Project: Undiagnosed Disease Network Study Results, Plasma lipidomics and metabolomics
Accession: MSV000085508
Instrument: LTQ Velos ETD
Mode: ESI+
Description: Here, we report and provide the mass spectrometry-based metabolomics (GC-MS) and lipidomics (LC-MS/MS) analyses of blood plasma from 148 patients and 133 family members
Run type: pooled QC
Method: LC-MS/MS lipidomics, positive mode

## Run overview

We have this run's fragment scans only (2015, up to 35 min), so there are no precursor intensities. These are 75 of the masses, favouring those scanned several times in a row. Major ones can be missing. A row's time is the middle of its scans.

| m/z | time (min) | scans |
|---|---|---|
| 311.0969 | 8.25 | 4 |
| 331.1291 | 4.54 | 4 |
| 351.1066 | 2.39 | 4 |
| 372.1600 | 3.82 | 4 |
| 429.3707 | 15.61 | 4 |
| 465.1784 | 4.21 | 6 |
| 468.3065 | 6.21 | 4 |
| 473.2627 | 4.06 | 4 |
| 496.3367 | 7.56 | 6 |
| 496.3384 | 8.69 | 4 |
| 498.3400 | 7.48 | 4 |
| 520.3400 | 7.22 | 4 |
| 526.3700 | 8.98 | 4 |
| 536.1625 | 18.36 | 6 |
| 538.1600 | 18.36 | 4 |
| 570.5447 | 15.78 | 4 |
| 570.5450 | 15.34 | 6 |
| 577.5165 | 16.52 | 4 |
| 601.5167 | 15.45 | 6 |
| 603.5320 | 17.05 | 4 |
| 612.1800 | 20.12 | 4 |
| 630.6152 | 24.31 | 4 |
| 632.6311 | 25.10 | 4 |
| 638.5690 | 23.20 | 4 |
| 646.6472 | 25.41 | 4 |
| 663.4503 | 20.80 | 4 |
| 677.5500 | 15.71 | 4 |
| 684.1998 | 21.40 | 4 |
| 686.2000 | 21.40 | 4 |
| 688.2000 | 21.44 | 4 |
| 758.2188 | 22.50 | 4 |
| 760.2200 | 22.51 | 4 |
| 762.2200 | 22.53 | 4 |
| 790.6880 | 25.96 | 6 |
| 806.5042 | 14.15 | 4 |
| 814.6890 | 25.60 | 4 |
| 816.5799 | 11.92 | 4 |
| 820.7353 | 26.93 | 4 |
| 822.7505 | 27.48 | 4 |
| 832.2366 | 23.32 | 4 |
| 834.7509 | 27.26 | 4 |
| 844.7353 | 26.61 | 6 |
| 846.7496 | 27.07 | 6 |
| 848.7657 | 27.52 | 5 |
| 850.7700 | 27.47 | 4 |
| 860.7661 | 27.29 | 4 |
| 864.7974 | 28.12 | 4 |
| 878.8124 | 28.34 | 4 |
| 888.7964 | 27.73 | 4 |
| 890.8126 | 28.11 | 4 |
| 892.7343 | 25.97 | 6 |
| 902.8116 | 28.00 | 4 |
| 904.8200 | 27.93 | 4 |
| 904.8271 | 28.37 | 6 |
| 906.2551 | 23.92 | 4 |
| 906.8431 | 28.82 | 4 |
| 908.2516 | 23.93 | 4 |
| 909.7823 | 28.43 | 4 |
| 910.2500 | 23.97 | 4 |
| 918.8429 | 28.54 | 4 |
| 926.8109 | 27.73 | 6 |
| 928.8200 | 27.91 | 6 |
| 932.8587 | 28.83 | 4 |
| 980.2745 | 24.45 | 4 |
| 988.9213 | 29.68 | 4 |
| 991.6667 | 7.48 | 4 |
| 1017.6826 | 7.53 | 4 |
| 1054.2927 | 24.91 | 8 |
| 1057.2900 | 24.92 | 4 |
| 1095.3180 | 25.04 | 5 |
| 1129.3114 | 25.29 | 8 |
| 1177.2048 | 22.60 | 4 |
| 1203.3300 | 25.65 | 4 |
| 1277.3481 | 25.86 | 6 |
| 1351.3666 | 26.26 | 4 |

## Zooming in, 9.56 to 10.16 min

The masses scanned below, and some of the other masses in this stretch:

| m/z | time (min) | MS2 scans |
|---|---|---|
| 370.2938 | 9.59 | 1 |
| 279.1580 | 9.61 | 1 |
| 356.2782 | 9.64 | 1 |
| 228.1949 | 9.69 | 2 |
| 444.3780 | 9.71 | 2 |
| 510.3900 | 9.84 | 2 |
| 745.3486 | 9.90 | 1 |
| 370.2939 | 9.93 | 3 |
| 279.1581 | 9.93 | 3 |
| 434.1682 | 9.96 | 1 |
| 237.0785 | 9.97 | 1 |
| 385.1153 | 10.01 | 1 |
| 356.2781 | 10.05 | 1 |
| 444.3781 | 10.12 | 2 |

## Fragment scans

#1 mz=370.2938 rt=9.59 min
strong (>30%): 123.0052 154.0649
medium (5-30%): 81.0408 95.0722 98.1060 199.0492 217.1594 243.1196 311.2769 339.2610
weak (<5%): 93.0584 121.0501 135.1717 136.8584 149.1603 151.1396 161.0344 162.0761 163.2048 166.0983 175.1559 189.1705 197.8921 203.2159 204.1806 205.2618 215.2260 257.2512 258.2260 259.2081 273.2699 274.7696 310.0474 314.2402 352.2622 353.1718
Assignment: Best ion formula, uncertain: C21H40NO4+. A better scan would help confirm this. Much of the strong signal is not assigned to this ion.

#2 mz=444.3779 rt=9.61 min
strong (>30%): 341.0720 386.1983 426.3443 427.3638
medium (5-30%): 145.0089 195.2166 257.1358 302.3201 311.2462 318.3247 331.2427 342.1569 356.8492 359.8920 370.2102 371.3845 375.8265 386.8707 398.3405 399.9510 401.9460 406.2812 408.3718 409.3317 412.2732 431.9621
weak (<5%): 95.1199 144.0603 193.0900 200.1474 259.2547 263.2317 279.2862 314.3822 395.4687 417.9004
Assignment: Best ion formula, uncertain: C24H50N3O4+. A better scan would help confirm this. Much of the strong signal is not assigned to this ion.

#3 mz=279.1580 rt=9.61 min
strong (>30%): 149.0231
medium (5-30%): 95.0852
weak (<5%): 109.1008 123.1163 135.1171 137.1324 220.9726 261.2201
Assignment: Tentatively Dibutyl phthalate, CCCCOC(=O)c1ccccc1C(=O)OCCCC or a related isomer (C16H22O4, [M+H]+). Likely class: Benzene and substituted derivatives.
Peak formulas, by exact mass: 149.0231 C8H5O3+; 137.1324 C10H17+; 95.0852 C7H11+

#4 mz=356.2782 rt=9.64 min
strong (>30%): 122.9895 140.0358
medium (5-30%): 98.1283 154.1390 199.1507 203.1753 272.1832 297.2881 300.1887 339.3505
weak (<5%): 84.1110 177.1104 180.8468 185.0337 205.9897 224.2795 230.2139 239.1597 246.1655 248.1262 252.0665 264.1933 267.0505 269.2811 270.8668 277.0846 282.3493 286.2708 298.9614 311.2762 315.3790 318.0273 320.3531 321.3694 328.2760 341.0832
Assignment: Best ion formula, uncertain: C20H38NO4+. A better scan would help confirm this. Much of the strong signal is not assigned to this ion.

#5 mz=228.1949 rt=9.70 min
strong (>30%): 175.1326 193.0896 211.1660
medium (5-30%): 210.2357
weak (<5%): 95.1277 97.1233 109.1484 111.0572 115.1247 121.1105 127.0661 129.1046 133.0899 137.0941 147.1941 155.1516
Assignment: Best ion formula, uncertain: C13H26NO2+. Much of the strong signal is not assigned to this ion.

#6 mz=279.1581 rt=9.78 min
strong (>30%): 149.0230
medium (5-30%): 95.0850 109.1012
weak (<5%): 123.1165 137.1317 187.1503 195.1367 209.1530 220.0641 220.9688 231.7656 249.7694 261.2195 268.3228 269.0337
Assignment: Tentatively Dibutyl phthalate, CCCCOC(=O)c1ccccc1C(=O)OCCCC or a related isomer (C16H22O4, [M+H]+).
Peak formulas, by exact mass: 149.0230 C8H5O3+; 123.1165 C9H15+; 109.1012 C8H13+; 95.0850 C7H11+

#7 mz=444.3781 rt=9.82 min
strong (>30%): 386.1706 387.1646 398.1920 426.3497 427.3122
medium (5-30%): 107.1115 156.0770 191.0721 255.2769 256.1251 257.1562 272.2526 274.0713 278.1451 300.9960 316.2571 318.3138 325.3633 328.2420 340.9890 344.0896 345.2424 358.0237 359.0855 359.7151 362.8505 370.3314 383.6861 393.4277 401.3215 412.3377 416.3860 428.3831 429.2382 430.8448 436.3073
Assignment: Best ion formula, uncertain: C24H50N3O4+. A better scan would help confirm this. Much of the strong signal is not assigned to this ion.

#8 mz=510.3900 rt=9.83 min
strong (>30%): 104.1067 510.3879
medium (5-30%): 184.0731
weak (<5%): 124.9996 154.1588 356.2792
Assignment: Probably LPC O-18:0, C26H56NO6P, as [M+H]+.
Peak formulas, by exact mass: 510.3879 C26H57NO6P+ (precursor); 184.0731 C5H15NO4P+; 104.1067 C5H14NO+

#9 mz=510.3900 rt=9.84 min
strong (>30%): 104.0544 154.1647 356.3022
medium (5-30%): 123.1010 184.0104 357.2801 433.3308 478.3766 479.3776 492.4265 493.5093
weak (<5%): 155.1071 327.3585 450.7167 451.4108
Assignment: Composition C26H57NO6P+; not identified further. A better scan would help confirm this.

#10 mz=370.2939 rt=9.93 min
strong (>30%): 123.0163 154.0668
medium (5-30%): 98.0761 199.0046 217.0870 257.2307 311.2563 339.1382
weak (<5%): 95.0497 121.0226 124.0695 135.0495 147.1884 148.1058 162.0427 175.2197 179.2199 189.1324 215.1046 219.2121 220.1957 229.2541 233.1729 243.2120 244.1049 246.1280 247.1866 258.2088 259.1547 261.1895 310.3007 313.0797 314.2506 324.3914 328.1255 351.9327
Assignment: Best ion formula, uncertain: C21H40NO4+. Much of the strong signal is not assigned to this ion.

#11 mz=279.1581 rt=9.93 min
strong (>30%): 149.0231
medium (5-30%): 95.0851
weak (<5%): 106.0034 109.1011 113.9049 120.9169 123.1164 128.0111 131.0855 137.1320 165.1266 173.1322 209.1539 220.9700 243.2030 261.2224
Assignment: Tentatively Dibutyl phthalate, CCCCOC(=O)c1ccccc1C(=O)OCCCC or a related isomer (C16H22O4, [M+H]+). Likely class: Benzene and substituted derivatives.
Peak formulas, by exact mass: 149.0231 C8H5O3+; 123.1164 C9H15+; 95.0851 C7H11+

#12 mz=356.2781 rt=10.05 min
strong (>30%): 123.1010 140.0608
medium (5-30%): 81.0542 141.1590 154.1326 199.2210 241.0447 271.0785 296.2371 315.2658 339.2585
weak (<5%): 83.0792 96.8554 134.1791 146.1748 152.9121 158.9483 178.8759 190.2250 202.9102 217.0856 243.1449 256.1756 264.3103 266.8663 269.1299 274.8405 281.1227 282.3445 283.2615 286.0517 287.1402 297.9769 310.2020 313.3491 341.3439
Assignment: Best ion formula, uncertain: C20H38NO4+. A better scan would help confirm this. Much of the strong signal is not assigned to this ion.

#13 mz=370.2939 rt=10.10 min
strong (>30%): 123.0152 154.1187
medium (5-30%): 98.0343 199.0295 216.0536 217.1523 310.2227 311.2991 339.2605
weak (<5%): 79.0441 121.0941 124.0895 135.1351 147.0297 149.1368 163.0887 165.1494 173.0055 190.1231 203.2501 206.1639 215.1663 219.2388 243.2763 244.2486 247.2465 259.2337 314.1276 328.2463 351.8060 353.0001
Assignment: Best ion formula, uncertain: C21H40NO4+. A better scan would help confirm this. Much of the strong signal is not assigned to this ion.

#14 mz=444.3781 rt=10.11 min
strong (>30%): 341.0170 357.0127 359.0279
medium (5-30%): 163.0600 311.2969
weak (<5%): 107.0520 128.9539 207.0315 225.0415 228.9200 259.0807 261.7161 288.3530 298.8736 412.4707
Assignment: Likely siloxane background ion.

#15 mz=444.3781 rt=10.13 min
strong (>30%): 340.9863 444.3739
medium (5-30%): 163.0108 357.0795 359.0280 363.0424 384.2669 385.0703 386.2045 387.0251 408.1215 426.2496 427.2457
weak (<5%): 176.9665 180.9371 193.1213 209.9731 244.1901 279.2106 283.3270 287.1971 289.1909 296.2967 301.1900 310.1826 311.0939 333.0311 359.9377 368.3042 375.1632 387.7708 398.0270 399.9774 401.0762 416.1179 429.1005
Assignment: Likely siloxane background ion. A better scan would help confirm this.

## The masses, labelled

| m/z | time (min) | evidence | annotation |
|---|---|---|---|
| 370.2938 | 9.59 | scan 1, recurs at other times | tentatively C21H40NO4+ (the spectrum may be mixed) (perhaps background, or a peak's tail) |
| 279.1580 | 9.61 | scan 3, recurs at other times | tentatively Dibutyl phthalate or an isomer, C16H22O4 [M+H]+, usually a lab contaminant (perhaps background, or a peak's tail) |
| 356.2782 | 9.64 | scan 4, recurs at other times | tentatively C20H38NO4+ (the spectrum may be mixed) (perhaps background, or a peak's tail) |
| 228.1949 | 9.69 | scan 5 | tentatively C13H26NO2+ (the spectrum may be mixed) |
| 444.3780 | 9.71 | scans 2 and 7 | tentatively C24H50N3O4+ (the spectrum may be mixed) |
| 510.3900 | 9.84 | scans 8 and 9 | likely LPC O-18:0, C26H56NO6P [M+H]+ |
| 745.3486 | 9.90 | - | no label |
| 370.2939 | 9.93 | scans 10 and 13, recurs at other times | tentatively C21H40NO4+ (the spectrum may be mixed) (perhaps background, or a peak's tail) |
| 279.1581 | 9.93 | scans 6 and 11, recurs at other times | tentatively Dibutyl phthalate or an isomer, C16H22O4 [M+H]+, usually a lab contaminant (perhaps background, or a peak's tail) |
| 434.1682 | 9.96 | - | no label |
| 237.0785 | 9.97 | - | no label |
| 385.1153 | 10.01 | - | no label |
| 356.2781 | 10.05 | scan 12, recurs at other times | tentatively C20H38NO4+ (the spectrum may be mixed) (perhaps background, or a peak's tail) |
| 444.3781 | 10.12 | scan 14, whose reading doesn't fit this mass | no label |